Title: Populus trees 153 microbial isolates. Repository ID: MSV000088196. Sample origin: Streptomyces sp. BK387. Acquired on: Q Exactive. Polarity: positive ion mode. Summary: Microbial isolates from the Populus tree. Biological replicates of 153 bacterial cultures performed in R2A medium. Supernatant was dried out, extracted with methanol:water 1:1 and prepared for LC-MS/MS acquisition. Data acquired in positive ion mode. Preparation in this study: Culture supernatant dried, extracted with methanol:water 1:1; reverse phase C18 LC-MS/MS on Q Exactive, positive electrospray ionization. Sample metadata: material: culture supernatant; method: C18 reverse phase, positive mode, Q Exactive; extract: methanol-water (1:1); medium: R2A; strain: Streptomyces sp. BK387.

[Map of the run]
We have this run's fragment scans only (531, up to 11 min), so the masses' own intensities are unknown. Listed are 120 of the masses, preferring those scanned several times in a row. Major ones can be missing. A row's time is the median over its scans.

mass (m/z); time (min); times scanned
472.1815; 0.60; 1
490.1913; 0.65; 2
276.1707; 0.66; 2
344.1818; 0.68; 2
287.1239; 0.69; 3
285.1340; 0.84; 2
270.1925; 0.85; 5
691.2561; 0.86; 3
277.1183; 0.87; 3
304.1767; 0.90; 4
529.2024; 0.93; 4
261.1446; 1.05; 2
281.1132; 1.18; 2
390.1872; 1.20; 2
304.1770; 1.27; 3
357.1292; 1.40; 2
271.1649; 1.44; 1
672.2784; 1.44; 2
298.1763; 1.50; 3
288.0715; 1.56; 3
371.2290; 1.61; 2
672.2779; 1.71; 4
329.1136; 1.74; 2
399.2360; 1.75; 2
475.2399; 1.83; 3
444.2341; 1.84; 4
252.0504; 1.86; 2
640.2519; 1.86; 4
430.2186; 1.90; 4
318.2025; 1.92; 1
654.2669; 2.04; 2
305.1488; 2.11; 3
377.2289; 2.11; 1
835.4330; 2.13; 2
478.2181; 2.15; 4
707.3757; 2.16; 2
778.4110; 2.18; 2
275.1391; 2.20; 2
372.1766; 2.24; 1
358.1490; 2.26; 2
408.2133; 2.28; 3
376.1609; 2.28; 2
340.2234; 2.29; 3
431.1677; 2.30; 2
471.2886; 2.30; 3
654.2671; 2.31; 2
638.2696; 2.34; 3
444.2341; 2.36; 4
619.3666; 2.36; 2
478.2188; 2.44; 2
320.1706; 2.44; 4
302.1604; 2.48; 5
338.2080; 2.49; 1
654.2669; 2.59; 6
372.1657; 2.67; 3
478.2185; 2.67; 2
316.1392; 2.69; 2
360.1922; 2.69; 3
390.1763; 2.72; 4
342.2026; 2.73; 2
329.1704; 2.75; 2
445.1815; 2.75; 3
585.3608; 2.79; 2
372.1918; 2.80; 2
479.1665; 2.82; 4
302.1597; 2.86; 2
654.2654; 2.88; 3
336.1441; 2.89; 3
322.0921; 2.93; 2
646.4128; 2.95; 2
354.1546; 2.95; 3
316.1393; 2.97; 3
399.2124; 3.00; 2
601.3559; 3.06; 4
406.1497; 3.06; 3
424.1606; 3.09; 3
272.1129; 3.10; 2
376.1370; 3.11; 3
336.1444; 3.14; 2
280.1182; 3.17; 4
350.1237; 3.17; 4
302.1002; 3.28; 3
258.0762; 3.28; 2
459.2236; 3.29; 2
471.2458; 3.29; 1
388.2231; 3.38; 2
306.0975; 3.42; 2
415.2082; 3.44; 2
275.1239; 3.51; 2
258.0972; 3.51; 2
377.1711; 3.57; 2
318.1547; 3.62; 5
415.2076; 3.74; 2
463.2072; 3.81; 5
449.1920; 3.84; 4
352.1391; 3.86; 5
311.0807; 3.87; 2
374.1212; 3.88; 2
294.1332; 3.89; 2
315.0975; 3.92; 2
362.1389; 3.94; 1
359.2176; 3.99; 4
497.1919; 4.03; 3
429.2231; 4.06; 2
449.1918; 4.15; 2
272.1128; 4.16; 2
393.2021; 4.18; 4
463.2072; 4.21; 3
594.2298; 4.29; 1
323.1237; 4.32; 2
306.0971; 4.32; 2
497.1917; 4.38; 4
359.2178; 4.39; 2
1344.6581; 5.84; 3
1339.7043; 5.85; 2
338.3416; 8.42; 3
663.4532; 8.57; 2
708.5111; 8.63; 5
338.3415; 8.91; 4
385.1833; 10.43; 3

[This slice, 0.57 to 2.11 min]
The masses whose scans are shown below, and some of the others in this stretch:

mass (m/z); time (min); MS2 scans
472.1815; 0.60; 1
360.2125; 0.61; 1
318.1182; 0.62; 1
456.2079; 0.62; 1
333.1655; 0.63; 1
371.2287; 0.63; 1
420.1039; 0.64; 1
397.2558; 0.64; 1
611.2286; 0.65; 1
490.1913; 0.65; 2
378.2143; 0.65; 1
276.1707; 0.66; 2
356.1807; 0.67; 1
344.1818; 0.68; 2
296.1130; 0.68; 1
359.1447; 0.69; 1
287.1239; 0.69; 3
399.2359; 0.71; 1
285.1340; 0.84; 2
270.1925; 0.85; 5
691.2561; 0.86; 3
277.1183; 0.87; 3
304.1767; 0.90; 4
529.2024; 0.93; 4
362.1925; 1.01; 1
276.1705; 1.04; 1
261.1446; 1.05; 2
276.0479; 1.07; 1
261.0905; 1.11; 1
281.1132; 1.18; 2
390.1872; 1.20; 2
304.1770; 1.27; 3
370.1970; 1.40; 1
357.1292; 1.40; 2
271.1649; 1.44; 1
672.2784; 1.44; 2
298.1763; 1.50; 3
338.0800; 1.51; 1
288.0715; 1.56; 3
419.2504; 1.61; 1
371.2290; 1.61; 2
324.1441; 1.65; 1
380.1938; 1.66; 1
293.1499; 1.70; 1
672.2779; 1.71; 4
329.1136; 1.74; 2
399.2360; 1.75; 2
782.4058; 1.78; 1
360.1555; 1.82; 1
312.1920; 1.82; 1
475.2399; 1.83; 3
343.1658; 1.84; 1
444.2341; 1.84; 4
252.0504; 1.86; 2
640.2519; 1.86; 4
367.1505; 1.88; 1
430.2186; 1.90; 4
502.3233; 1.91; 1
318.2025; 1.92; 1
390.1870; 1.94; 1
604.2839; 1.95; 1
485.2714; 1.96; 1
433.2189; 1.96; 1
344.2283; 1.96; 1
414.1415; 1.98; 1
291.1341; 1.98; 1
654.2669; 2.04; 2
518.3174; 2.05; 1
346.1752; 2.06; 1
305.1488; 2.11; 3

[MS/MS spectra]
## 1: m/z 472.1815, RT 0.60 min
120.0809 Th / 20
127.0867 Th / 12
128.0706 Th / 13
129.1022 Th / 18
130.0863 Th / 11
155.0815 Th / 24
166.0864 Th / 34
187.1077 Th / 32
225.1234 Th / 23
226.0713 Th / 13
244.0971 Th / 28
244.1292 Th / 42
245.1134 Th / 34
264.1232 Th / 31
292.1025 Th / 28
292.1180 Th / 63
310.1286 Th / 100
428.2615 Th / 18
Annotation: Ion formula C21H30NO11+; adduct and structure open. This ion alone may not settle the call.
Assigned peaks: 120.0809 = C8H10N+; 128.0706 = C6H10NO2+; 130.0863 = C6H12NO2+; 166.0864 = C9H12NO2+; 226.0713 = C10H12NO5+; 244.0971 = C14H14NO3+; 264.1232 = C14H18NO4+; 292.1025 = C11H18NO8+; 292.1180 = C15H18NO5+; 310.1286 = C15H20NO6+

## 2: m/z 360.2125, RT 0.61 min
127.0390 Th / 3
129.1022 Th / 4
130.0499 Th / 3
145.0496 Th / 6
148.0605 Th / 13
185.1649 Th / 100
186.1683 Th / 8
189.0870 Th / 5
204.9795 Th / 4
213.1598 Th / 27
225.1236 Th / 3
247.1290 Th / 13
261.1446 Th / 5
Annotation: Ion C16H30N3O6+, likely [M+H]+ of C16H29N3O6; structure open.
Assigned peaks: 145.0496 = C6H9O4+; 148.0605 = C5H10NO4+; 185.1649 = C10H21N2O+; 189.0870 = C7H13N2O4+; 213.1598 = C11H21N2O2+; 247.1290 = C10H19N2O5+; 261.1446 = C11H21N2O5+ (C5H9NO lost)
Ranked candidates for C16H29N3O6 [M+H]+: Leu-Val-Glu, CC(C)CC(N)C(=O)NC(C(=O)NC(CCC(=O)O)C(=O)O)C(C)C 7%; Ile-Val-Glu, CCC(C)C(N)C(=O)NC(C(=O)NC(CCC(=O)O)C(=O)O)C(C)C 5%; something else 88%

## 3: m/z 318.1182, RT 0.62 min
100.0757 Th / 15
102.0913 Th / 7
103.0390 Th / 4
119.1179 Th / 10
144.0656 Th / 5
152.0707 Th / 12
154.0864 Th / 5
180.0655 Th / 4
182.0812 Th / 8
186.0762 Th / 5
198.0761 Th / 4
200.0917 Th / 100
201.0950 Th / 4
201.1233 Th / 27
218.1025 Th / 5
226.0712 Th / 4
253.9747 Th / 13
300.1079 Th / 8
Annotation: Ion formula C13H20NO8+; adduct and structure open.
Assigned peaks: 100.0757 = C5H10NO+; 102.0913 = C5H12NO+; 144.0656 = C6H10NO3+; 152.0707 = C8H10NO2+; 154.0864 = C8H12NO2+; 180.0655 = C9H10NO3+; 182.0812 = C9H12NO3+; 186.0762 = C8H12NO4+; 198.0761 = C9H12NO4+; 200.0917 = C9H14NO4+; 218.1025 = C9H16NO5+; 226.0712 = C10H12NO5+ (C3H8O3 lost); 300.1079 = C13H18NO7+ (H2O lost)

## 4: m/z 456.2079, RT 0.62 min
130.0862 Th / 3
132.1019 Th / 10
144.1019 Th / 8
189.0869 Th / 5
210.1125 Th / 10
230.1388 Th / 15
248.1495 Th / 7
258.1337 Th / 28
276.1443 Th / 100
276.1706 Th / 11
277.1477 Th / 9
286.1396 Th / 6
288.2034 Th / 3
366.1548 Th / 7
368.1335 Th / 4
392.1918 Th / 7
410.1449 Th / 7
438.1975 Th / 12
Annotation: Ion C18H34NO12+, likely [M+H]+ of C18H33NO12; structure open.
Assigned peaks: 132.1019 = C6H14NO2+; 144.1019 = C7H14NO2+; 210.1125 = C11H16NO3+; 230.1388 = C11H20NO4+; 248.1495 = C11H22NO5+; 258.1337 = C12H20NO5+; 276.1443 = C12H22NO6+; 366.1548 = C18H24NO7+; 392.1918 = C17H30NO9+ (CH2O2 + H2O lost); 438.1975 = C18H32NO11+ (H2O lost)

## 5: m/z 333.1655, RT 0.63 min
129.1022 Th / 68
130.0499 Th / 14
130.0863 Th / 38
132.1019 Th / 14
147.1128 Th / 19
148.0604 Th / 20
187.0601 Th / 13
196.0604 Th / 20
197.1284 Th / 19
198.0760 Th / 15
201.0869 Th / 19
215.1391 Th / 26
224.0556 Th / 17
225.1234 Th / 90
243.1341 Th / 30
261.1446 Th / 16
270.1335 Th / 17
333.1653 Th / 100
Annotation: Ion C14H25N2O7+, likely [M+H]+ of C14H24N2O7; structure open. Likely class: Carboxylic acids and derivatives.
Assigned peaks: 129.1022 = C6H13N2O+; 130.0499 = C5H8NO3+; 130.0863 = C6H12NO2+; 132.1019 = C6H14NO2+; 147.1128 = C6H15N2O2+; 148.0604 = C5H10NO4+; 187.0601 = C8H11O5+; 197.1284 = C10H17N2O2+; 198.0760 = C9H12NO4+; 201.0869 = C8H13N2O4+; 215.1391 = C10H19N2O3+; 225.1234 = C11H17N2O3+; 243.1341 = C11H19N2O4+ (C3H6O3 lost); 261.1446 = C11H21N2O5+ (C3H4O2 lost); 270.1335 = C13H20NO5+ (CH5NO2 lost); 333.1653 = C14H25N2O7+ (precursor)

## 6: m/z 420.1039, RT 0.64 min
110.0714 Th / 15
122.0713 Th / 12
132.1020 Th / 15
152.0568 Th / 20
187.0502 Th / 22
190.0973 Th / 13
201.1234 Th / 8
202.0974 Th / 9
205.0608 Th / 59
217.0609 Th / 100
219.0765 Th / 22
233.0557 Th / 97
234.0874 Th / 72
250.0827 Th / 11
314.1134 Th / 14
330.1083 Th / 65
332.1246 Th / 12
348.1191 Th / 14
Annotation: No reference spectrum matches. Candidate ion formulas, none certain: C18H18N3O9+, score 0.84. Top candidate: [M+H]+ of C18H17N3O9. If C18H18N3O9+: assigned product ions: 348.1191 C16H18N3O6+, 332.1246 C16H18N3O5+, 330.1083 C16H16N3O5+, 314.1134 C16H16N3O4+, 250.0827 C11H12N3O4+, 234.0874 C11H12N3O3+, 233.0557 C11H9N2O4+, 219.0765 C11H11N2O3+, 217.0609 C11H9N2O3+, 205.0608 C10H9N2O3+, 202.0974 C11H12N3O+, 190.0973 C10H12N3O+, 187.0502 C10H7N2O2+, 122.0713 C6H8N3+, 110.0714 C5H8N3+.

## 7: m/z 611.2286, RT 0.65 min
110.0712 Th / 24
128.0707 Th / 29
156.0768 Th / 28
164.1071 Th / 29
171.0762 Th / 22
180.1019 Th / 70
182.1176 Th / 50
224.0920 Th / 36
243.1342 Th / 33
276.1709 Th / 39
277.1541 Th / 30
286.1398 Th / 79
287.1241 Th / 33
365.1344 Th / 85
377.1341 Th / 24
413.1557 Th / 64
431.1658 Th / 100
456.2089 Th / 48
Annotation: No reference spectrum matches. No confident formula. Losses from the precursor: C6H12O6 to 431.1658, C12H20O10 to 287.1241. Small ions: 171.0762 C7H11N2O3+, 164.1071 C10H14NO+, 156.0768 C6H10N3O2+, 128.0707 C6H10NO2+, 110.0712 C5H8N3+.

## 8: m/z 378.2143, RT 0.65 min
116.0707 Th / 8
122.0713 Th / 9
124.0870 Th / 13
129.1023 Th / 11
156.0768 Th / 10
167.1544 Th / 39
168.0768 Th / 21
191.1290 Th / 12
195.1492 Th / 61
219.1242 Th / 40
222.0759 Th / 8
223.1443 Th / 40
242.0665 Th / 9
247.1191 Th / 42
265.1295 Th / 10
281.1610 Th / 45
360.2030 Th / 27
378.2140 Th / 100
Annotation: Tentative composition C18H28N5O4+.
Assigned peaks: 116.0707 = C5H10NO2+; 122.0713 = C6H8N3+; 124.0870 = C6H10N3+; 129.1023 = C6H13N2O+; 156.0768 = C6H10N3O2+; 167.1544 = C10H19N2+; 168.0768 = C7H10N3O2+; 191.1290 = C10H15N4+; 195.1492 = C11H19N2O+; 219.1242 = C11H15N4O+; 222.0759 = C11H12NO4+; 223.1443 = C12H19N2O2+; 247.1191 = C12H15N4O2+; 265.1295 = C12H17N4O3+; 281.1610 = C13H21N4O3+ (C5H7NO lost); 360.2030 = C18H26N5O3+ (H2O lost); 378.2140 = C18H28N5O4+ (precursor)

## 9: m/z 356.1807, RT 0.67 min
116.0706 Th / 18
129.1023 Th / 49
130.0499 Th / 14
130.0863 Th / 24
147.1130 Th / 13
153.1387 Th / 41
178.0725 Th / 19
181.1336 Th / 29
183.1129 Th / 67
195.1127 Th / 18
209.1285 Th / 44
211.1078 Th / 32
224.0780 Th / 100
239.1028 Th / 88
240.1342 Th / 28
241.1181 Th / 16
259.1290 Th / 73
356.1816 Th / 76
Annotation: Ion C16H26N3O6+, likely [M+H]+ of C16H25N3O6; structure open.
Assigned peaks: 116.0706 = C5H10NO2+; 129.1023 = C6H13N2O+; 130.0499 = C5H8NO3+; 130.0863 = C6H12NO2+; 147.1130 = C6H15N2O2+; 153.1387 = C9H17N2+; 181.1336 = C10H17N2O+; 183.1129 = C9H15N2O2+; 195.1127 = C10H15N2O2+; 209.1285 = C11H17N2O2+; 211.1078 = C10H15N2O3+; 239.1028 = C11H15N2O4+; 240.1342 = C11H18N3O3+; 241.1181 = C11H17N2O4+; 259.1290 = C11H19N2O5+ (C5H7NO lost); 356.1816 = C16H26N3O6+ (precursor)

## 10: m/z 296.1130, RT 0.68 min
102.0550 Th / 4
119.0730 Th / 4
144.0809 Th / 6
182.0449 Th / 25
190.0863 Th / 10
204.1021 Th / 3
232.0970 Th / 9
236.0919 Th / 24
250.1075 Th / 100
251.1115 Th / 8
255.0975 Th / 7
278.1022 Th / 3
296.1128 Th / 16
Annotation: Tentatively 2-[[(1R)-1-carboxy-2-phenylethyl]amino]pentanedioic acid, O=C(O)CCC(NC(Cc1ccccc1)C(=O)O)C(=O)O (C14H17NO6, [M+H]+).
Assigned peaks: 144.0809 = C10H10N+; 182.0449 = C8H8NO4+; 190.0863 = C11H12NO2+; 232.0970 = C13H14NO3+ (CH2O2 + H2O lost); 236.0919 = C12H14NO4+ (C2H4O2 lost); 250.1075 = C13H16NO4+ (CH2O2 lost); 296.1128 = C14H18NO6+ (precursor)
Ranked candidates for C14H17NO6 [M+H]+: 2-[[(1R)-1-carboxy-2-phenylethyl]amino]pentanedioic acid, O=C(O)CCC(NC(Cc1ccccc1)C(=O)O)C(=O)O 56%; 2-[(1-carboxy-3-phenylpropyl)amino]butanedioic acid, O=C(O)CC(NC(CCc1ccccc1)C(=O)O)C(=O)O 4%; something else 40%

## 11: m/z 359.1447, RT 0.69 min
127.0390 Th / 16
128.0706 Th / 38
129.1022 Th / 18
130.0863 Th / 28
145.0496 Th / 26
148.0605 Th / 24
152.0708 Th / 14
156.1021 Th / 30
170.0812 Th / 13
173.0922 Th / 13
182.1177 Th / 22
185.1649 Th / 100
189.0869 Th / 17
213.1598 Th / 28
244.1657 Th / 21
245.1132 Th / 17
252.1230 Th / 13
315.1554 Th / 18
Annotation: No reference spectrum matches. Candidate ion formulas, none certain: C15H23N2O8+, score 0.71. If C15H23N2O8+: fragment formulas: 315.1554 C14H23N2O6+, 252.1230 C13H18NO4+, 245.1132 C10H17N2O5+, 213.1598 C11H21N2O2+, 189.0869 C7H13N2O4+, 182.1177 C10H16NO2+, 173.0922 C7H13N2O3+, 170.0812 C8H12NO3+, 156.1021 C8H14NO2+, 152.0708 C8H10NO2+, 148.0605 C5H10NO4+, 145.0496 C6H9O4+, 130.0863 C6H12NO2+, 129.1022 C6H13N2O+, 128.0706 C6H10NO2+, 127.0390 C6H7O3+. Losses from the precursor: CO2 to 315.1554.

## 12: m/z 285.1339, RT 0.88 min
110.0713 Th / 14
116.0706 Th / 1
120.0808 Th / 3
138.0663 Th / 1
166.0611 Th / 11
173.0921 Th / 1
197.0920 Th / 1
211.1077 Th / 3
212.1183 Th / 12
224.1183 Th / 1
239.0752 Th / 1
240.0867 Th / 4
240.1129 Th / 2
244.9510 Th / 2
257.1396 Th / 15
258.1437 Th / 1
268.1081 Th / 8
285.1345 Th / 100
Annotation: Tentatively CYCLO(-HIS-PHE), O=C1NC(Cc2cnc[nH]2)C(=O)NC1Cc1ccccc1 or a related isomer (C15H16N4O2, [M+H]+). Likely class: Carboxylic acids and derivatives.
Assigned peaks: 110.0713 = C5H8N3+; 116.0706 = C5H10NO2+; 120.0808 = C8H10N+; 138.0663 = C6H8N3O+; 166.0611 = C7H8N3O2+; 212.1183 = C13H14N3+ (C2H3NO2 lost); 224.1183 = C14H14N3+ (CH3NO2 lost); 240.1129 = C14H14N3O+ (CH3NO lost); 257.1396 = C14H17N4O+ (CO lost); 268.1081 = C15H14N3O2+ (NH3 lost); 285.1345 = C15H17N4O2+ (precursor)

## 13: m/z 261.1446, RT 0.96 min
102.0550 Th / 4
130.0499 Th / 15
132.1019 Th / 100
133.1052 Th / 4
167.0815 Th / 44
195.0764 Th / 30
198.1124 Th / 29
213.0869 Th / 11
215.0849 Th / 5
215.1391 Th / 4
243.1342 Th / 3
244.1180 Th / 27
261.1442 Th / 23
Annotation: Likely gamma-Glutamylleucine, CC(C)CC(NC(=O)CCC(N)C(=O)O)C(=O)O or a close isomer (C11H20N2O5, [M+H]+).
Assigned peaks: 102.0550 = C4H8NO2+; 130.0499 = C5H8NO3+; 132.1019 = C6H14NO2+; 167.0815 = C8H11N2O2+; 195.0764 = C9H11N2O3+; 198.1124 = C10H16NO3+ (CH5NO2 lost); 213.0869 = C9H13N2O4+; 244.1180 = C11H18NO5+ (NH3 lost); 261.1442 = C11H21N2O5+ (precursor)
Ranked candidates for C11H20N2O5 [M+H]+: gamma-Glutamylleucine, CC(C)CC(NC(=O)CCC(N)C(=O)O)C(=O)O 28%; gamma-Glu-Ile, CCC(C)C(NC(=O)CCC(N)C(=O)O)C(=O)O 9%; something else 63%

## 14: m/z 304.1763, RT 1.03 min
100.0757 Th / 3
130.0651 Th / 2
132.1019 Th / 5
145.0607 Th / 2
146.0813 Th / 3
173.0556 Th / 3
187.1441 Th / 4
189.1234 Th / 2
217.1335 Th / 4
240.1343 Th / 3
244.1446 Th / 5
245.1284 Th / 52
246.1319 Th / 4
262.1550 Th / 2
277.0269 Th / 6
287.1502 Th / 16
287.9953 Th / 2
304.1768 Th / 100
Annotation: Tentatively N=C(N)NCCCC1NC(=O)C(Cc2ccccc2)NC1=O or a related isomer (C15H21N5O2, [M+H]+).
Assigned peaks: 100.0757 = C5H10NO+; 132.1019 = C6H14NO2+; 187.1441 = C9H19N2O2+; 217.1335 = C13H17N2O+ (C2H5N3O lost); 244.1446 = C14H18N3O+ (CH4N2O lost); 245.1284 = C14H17N2O2+ (CH5N3 lost); 287.1502 = C15H19N4O2+ (NH3 lost); 304.1768 = C15H22N5O2+ (precursor)

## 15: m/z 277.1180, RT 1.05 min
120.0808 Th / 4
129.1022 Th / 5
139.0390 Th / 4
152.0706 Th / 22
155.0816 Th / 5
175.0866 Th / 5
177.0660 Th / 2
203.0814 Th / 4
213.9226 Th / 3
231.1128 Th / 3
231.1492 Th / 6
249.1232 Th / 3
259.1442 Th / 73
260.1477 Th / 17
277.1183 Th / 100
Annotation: Ion formula C14H17N2O4+; adduct and structure open.

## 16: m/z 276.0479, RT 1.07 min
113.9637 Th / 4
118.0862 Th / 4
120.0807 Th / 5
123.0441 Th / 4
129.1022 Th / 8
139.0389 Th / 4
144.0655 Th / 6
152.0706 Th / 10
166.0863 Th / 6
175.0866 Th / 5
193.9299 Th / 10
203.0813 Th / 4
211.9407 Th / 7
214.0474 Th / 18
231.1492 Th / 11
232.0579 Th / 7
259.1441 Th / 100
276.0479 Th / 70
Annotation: Ion formula C11H11NNaO6+; adduct and structure open. This ion alone may not settle the call.

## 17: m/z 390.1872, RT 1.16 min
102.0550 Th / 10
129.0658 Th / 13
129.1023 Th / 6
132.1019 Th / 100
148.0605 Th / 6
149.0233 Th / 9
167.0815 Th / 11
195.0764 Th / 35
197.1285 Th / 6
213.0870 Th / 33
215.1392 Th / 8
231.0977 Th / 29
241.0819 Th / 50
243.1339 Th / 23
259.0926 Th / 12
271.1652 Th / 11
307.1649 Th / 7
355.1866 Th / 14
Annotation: Tentatively Glu-Ile-Glu, CCC(C)C(NC(=O)C(N)CCC(=O)O)C(=O)NC(CCC(=O)O)C(=O)O or a related isomer (C16H27N3O8, [M+H]+).
Assigned peaks: 102.0550 = C4H8NO2+; 129.0658 = C5H9N2O2+; 129.1023 = C6H13N2O+; 132.1019 = C6H14NO2+; 148.0605 = C5H10NO4+; 149.0233 = C8H5O3+; 167.0815 = C8H11N2O2+; 195.0764 = C9H11N2O3+; 197.1285 = C10H17N2O2+; 213.0870 = C9H13N2O4+; 215.1392 = C10H19N2O3+; 231.0977 = C9H15N2O5+; 241.0819 = C10H13N2O5+; 243.1339 = C11H19N2O4+; 259.0926 = C10H15N2O6+; 271.1652 = C13H23N2O4+

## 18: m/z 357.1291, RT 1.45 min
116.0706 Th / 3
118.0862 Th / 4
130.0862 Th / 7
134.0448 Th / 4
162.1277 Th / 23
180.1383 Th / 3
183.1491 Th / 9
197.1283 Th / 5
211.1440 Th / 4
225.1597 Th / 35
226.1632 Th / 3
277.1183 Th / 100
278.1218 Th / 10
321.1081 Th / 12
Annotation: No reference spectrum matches. Candidate ion formulas, none certain: C15H21N2O8+, score 0.69. Top candidate: [M+H]+ of C15H20N2O8. If C15H21N2O8+: fragments: 321.1081 C15H17N2O6+, 277.1183 C14H17N2O4+, 225.1597 C12H21N2O2+, 197.1283 C10H17N2O2+, 162.1277 C11H16N+, 130.0862 C6H12NO2+, 118.0862 C5H12NO2+. Losses from the precursor: 2 H2O to 321.1081.

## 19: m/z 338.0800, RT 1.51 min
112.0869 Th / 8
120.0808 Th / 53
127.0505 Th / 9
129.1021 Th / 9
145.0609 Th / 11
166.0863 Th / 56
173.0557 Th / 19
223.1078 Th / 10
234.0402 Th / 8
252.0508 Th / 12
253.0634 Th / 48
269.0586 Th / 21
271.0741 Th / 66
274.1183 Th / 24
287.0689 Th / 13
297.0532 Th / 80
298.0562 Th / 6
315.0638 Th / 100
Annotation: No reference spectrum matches. No confident formula. Small ions: 173.0557 C6H9N2O4+, 145.0609 C5H9N2O3+, 129.1021 C6H13N2O+, 127.0505 C5H7N2O2+, 120.0808 C8H10N+, 112.0869 C5H10N3+.

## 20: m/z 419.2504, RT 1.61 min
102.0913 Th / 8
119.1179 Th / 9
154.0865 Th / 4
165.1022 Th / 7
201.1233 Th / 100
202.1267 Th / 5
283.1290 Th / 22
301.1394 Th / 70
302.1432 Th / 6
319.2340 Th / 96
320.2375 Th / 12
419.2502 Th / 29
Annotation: Tentatively bisucaberin B, NCCCCCN(O)C(=O)CCC(=O)NCCCCCN(O)C(=O)CCC(=O)O (C18H34N4O7, [M+H]+).
Assigned peaks: 102.0913 = C5H12NO+; 119.1179 = C5H15N2O+; 154.0865 = C8H12NO2+; 165.1022 = C9H13N2O+; 201.1233 = C9H17N2O3+; 301.1394 = C13H21N2O6+; 319.2340 = C14H31N4O4+; 419.2502 = C18H35N4O7+ (precursor)
Ranked candidates for C18H34N4O7 [M+H]+: bisucaberin B, NCCCCCN(O)C(=O)CCC(=O)NCCCCCN(O)C(=O)CCC(=O)O 60%; something else 40%

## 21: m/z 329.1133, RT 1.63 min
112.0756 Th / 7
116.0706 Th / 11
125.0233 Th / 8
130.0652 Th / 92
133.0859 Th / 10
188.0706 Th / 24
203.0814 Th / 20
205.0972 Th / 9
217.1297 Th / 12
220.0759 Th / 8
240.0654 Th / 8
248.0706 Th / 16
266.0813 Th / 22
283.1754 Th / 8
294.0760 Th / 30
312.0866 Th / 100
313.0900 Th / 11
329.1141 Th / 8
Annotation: Ion C17H17N2O5+, likely [M+H]+ of C17H16N2O5; structure open.
Assigned peaks: 112.0756 = C6H10NO+; 116.0706 = C5H10NO2+; 125.0233 = C6H5O3+; 130.0652 = C9H8N+; 188.0706 = C11H10NO2+; 203.0814 = C11H11N2O2+; 205.0972 = C11H13N2O2+; 220.0759 = C15H10NO+; 240.0654 = C14H10NO3+ (C3H7NO2 lost); 248.0706 = C16H10NO2+; 266.0813 = C16H12NO3+ (CH5NO2 lost); 294.0760 = C17H12NO4+ (H2O + NH3 lost); 312.0866 = C17H14NO5+ (NH3 lost); 329.1141 = C17H17N2O5+ (precursor)

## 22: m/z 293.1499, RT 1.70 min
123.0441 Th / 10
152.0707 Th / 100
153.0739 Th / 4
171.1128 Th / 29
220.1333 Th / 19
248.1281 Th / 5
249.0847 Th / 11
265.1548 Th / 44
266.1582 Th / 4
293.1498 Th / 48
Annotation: Ion C15H21N2O4+, likely [M+H]+ of C15H20N2O4; structure open.
Assigned peaks: 123.0441 = C7H7O2+; 152.0707 = C8H10NO2+; 171.1128 = C8H15N2O2+; 220.1333 = C13H18NO2+ (C2H3NO2 lost); 248.1281 = C14H18NO3+ (CH3NO lost); 265.1548 = C14H21N2O3+ (CO lost); 293.1498 = C15H21N2O4+ (precursor)
Ranked candidates for C15H20N2O4 [M+H]+: CC(C)CC1NC(=O)C(Cc2ccc(O)c(O)c2)NC1=O (in silico) 21%; something else 79%

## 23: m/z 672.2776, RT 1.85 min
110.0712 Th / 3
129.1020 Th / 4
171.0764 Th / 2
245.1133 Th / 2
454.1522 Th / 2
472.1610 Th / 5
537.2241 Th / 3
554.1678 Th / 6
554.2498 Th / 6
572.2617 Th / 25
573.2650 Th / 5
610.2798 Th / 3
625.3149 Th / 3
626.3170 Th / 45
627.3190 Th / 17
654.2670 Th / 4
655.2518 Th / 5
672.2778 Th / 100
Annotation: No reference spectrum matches. No confident formula. Losses from the precursor: NH3 to 655.2518. Small ions: 171.0764 C7H11N2O3+, 110.0712 C5H8N3+.

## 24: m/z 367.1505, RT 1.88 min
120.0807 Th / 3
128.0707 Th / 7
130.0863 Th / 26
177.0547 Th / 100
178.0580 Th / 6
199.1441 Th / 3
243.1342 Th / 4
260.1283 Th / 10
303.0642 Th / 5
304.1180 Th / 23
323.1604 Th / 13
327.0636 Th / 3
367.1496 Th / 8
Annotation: Ion C17H23N2O7+, likely [M+H]+ of C17H22N2O7; structure open.
Assigned peaks: 128.0707 = C6H10NO2+; 130.0863 = C6H12NO2+; 177.0547 = C10H9O3+; 243.1342 = C11H19N2O4+; 260.1283 = C15H18NO3+; 304.1180 = C16H18NO5+ (CH5NO2 lost); 323.1604 = C16H23N2O5+ (CO2 lost); 367.1496 = C17H23N2O7+ (precursor)

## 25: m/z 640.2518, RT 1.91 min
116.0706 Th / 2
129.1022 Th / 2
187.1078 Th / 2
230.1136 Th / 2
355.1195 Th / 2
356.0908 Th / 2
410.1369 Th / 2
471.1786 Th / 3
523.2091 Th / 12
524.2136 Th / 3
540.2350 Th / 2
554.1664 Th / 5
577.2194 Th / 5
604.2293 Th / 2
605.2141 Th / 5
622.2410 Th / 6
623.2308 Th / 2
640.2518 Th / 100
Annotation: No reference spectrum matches. Candidate ion formulas, none certain: C33H34N7O7+, score 0.10; C32H38N3O11+, score 0.09. Losses from the precursor: H2O to 622.2410, H2O + NH3 to 605.2141, 2 H2O to 604.2293. Small ions: 129.1022 C6H13N2O+, 116.0706 C5H10NO2+.

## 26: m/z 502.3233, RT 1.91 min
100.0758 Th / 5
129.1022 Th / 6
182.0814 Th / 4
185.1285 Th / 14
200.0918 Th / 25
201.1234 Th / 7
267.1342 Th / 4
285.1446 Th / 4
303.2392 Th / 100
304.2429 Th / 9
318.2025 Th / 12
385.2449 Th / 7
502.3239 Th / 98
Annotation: Ion C23H44N5O7+, likely [M+H]+ of C23H43N5O7; structure open.
Assigned peaks: 100.0758 = C5H10NO+; 129.1022 = C6H13N2O+; 185.1285 = C9H17N2O2+; 200.0918 = C9H14NO4+; 201.1234 = C9H17N2O3+; 303.2392 = C14H31N4O3+; 318.2025 = C14H28N3O5+; 385.2449 = C18H33N4O5+; 502.3239 = C23H44N5O7+ (precursor)

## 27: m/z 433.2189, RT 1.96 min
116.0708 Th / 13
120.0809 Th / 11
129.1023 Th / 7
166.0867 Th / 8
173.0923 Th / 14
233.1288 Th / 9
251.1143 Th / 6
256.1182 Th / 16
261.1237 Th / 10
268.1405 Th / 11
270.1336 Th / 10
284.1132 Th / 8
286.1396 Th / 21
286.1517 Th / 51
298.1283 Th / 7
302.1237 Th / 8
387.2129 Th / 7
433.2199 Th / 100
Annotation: Ion C20H29N6O5+, likely [M+H]+ of C20H28N6O5; structure open.
Assigned peaks: 116.0708 = C5H10NO2+; 120.0809 = C8H10N+; 129.1023 = C6H13N2O+; 166.0867 = C9H12NO2+; 173.0923 = C7H13N2O3+; 233.1288 = C13H17N2O2+; 251.1143 = C11H15N4O3+; 256.1182 = C12H18NO5+; 261.1237 = C14H17N2O3+; 268.1405 = C11H18N5O3+; 270.1336 = C13H20NO5+; 286.1396 = C12H20N3O5+; 286.1517 = C11H20N5O4+; 298.1283 = C12H18N4O5+•; 387.2129 = C19H27N6O3+ (CH2O2 lost); 433.2199 = C20H29N6O5+ (precursor)

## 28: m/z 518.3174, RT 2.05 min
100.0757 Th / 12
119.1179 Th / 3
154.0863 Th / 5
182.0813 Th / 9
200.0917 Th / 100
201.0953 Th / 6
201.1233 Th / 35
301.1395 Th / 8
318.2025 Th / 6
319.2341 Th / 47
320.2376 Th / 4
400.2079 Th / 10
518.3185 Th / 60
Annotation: Ion C23H44N5O8+, likely [M+H]+ of C23H43N5O8; structure open.
Assigned peaks: 100.0757 = C5H10NO+; 154.0863 = C8H12NO2+; 182.0813 = C9H12NO3+; 200.0917 = C9H14NO4+; 201.1233 = C9H17N2O3+; 301.1395 = C13H21N2O6+; 318.2025 = C14H28N3O5+; 319.2341 = C14H31N4O4+; 400.2079 = C18H30N3O7+; 518.3185 = C23H44N5O8+ (precursor)
Ranked candidates for C23H43N5O8 [M+H]+: NCCCCCN(O)C(=O)CCC(=O)NCCCCCN(O)C(=O)CCC(=O)NCCCCC(=O)O (in silico) 9%; CC(C)C(NC(=O)CCC(=O)N(O)CCCCCNC(=O)CCC(=O)N(O)CCCCCN)C(=O)O (in silico) 8%; something else 83%

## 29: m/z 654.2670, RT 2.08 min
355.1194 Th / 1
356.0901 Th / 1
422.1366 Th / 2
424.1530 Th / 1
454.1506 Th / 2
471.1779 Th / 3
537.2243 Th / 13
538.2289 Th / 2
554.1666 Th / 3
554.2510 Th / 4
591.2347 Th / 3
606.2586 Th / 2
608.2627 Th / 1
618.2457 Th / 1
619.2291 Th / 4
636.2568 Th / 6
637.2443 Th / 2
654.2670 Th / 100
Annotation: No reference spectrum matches. Candidate ion formulas, none certain: C33H40N3O11+, score 0.37; C34H44N3O6S2+, score 0.18. Losses from the precursor: H2O to 636.2568, H2O + NH3 to 619.2291, 2 H2O to 618.2457, CH2O2 to 608.2627.

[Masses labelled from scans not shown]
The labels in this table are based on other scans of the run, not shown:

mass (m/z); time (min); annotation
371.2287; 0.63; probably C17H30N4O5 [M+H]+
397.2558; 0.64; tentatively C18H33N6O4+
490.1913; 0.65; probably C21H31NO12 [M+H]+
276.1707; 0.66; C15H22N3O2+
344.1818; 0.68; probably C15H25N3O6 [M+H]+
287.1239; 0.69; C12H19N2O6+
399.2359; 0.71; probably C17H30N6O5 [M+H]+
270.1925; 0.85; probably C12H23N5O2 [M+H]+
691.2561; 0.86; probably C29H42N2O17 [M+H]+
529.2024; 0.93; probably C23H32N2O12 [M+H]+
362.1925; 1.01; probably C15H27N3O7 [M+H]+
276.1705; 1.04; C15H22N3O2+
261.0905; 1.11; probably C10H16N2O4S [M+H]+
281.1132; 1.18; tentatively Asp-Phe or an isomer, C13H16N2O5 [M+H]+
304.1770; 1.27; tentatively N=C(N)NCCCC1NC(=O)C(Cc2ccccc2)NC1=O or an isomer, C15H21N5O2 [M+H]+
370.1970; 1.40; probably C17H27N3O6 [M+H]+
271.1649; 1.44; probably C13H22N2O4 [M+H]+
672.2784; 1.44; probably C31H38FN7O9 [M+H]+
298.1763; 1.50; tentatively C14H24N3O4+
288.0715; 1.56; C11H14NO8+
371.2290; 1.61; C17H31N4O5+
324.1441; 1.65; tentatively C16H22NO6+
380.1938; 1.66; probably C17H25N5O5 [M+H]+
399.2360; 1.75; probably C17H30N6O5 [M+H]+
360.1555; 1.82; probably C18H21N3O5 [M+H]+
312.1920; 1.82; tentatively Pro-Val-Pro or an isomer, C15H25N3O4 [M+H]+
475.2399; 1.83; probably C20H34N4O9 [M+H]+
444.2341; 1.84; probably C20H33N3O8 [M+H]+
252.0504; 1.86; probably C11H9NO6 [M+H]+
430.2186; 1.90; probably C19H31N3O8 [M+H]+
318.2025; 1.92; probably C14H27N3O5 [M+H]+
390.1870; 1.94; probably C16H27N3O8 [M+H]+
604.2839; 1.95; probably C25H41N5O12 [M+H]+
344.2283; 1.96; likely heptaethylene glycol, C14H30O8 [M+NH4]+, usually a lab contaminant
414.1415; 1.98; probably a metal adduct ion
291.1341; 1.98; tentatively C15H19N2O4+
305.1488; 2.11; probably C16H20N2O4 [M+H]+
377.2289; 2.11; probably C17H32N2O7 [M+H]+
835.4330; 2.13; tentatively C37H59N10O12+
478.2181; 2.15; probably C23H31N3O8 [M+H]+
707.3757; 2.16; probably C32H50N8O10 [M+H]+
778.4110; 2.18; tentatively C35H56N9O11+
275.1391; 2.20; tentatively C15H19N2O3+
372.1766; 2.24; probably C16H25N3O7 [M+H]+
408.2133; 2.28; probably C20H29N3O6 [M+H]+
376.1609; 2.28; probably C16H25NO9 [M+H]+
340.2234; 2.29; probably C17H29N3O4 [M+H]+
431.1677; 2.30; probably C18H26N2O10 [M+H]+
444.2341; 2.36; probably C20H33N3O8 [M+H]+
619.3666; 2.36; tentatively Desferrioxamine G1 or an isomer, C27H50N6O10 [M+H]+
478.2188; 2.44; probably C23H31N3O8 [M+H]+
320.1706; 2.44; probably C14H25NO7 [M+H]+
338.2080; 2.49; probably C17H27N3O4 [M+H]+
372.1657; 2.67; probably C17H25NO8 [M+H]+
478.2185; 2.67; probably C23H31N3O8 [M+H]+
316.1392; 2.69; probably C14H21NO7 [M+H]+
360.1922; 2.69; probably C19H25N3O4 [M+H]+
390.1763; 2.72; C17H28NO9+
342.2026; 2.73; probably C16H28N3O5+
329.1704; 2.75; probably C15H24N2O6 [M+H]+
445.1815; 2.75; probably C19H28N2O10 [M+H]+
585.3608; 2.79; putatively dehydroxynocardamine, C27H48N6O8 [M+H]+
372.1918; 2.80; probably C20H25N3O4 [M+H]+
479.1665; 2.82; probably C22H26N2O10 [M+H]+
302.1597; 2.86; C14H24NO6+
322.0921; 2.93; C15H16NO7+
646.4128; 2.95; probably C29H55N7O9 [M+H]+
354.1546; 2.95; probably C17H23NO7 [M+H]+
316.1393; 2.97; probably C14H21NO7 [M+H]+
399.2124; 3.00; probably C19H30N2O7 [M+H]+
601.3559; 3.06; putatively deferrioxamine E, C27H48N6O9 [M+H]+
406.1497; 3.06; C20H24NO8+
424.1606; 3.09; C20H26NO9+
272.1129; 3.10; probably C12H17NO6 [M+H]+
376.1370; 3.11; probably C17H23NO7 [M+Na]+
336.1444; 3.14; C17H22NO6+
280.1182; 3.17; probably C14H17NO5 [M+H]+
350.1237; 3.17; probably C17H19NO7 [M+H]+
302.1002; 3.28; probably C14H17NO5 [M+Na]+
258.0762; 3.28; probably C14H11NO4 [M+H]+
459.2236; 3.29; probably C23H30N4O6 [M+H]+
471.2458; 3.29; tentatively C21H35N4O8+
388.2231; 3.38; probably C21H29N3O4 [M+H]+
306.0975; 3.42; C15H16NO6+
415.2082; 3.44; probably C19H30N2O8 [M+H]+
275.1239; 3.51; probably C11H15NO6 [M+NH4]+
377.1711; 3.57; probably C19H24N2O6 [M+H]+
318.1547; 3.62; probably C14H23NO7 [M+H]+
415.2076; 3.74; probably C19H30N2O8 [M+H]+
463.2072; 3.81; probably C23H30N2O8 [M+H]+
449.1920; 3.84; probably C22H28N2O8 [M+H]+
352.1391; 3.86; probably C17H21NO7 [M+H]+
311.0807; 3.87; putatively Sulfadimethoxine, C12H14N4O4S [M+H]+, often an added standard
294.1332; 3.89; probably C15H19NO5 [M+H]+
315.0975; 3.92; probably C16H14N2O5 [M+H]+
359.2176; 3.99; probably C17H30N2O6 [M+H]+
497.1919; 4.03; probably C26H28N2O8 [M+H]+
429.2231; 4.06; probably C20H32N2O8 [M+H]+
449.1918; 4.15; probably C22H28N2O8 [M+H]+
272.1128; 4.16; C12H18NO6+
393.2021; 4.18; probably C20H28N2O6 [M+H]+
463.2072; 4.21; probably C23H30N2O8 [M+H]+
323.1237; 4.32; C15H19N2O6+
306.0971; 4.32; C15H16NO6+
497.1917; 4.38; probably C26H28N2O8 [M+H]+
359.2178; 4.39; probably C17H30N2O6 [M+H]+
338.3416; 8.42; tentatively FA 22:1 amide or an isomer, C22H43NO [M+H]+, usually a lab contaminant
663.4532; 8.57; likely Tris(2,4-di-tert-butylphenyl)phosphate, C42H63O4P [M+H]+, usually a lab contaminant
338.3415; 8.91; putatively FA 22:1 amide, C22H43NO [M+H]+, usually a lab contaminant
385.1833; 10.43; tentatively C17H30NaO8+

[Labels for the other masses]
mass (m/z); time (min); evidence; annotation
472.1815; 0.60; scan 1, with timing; probably [M+H-H2O]+ of the molecule that gives 490.1913 (C21H31NO12)
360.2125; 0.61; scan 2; probably C16H29N3O6 [M+H]+
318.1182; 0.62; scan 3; C13H20NO8+
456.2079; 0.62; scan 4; probably C18H33NO12 [M+H]+
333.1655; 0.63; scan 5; probably C14H24N2O7 [M+H]+
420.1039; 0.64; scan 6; unknown
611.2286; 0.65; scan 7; unknown
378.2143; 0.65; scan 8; tentatively C18H28N5O4+
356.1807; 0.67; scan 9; probably C16H25N3O6 [M+H]+
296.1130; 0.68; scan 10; tentatively 2-[[(1R)-1-carboxy-2-phenylethyl]amino]pentanedioic acid, C14H17NO6 [M+H]+
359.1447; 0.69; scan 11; unknown
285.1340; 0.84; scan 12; tentatively CYCLO(-HIS-PHE) or an isomer, C15H16N4O2 [M+H]+
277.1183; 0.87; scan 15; probably C14H17N2O4+
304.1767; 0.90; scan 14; tentatively N=C(N)NCCCC1NC(=O)C(Cc2ccccc2)NC1=O or an isomer, C15H21N5O2 [M+H]+
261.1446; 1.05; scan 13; likely gamma-Glutamylleucine or an isomer, C11H20N2O5 [M+H]+
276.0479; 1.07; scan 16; probably C11H11NNaO6+
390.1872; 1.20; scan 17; tentatively Glu-Ile-Glu or an isomer, C16H27N3O8 [M+H]+
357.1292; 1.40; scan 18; unknown
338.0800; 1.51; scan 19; unknown
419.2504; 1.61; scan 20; tentatively bisucaberin B, C18H34N4O7 [M+H]+
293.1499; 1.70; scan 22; probably C15H20N2O4 [M+H]+
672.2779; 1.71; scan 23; unknown
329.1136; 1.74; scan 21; probably C17H16N2O5 [M+H]+
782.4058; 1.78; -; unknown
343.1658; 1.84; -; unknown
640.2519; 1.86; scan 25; unknown
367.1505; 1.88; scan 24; probably C17H22N2O7 [M+H]+
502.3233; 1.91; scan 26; probably C23H43N5O7 [M+H]+
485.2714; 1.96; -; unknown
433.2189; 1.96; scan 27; probably C20H28N6O5 [M+H]+
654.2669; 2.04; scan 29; unknown
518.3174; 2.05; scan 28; probably C23H43N5O8 [M+H]+
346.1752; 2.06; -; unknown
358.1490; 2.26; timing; probably [M+H-H2O]+ of the molecule that gives 376.1609 (C16H25NO9)
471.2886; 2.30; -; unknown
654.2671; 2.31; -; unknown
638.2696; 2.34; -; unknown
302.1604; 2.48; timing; probably [M+H-H2O]+ of the molecule that gives 320.1706 (C14H25NO7)
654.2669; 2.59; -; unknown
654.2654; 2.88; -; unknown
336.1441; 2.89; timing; probably [M+H-H2O]+ of the molecule that gives 354.1546 (C17H23NO7)
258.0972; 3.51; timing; probably [M+H]+ of the molecule that gives 275.1239 (C11H15NO6)
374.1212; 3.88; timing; probably [M+Na]+ of the molecule that gives 352.1391 (C17H21NO7)
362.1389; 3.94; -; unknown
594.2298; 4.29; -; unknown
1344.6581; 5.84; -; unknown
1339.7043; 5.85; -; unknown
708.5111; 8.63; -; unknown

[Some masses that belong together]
- At 0.65 min, 2 masses probably come from one molecule, C21H31NO12: 490.1913 [M+H]+ and 472.1815 [M+H-H2O]+.
- At 2.28 min, 2 masses probably come from one molecule, C16H25NO9: 376.1609 [M+H]+ and 358.1490 [M+H-H2O]+.
- At 2.44 min, 2 masses probably come from one molecule, C14H25NO7: 320.1706 [M+H]+ and 302.1604 [M+H-H2O]+.
- At 2.95 min, 2 masses probably come from one molecule, C17H23NO7: 354.1546 [M+H]+ and 336.1441 [M+H-H2O]+.
- At 3.51 min, 2 masses probably come from one molecule, C11H15NO6: 275.1239 [M+NH4]+ and 258.0972 [M+H]+.
- At 3.86 min, 2 masses probably come from one molecule, C17H21NO7: 352.1391 [M+H]+ and 374.1212 [M+Na]+.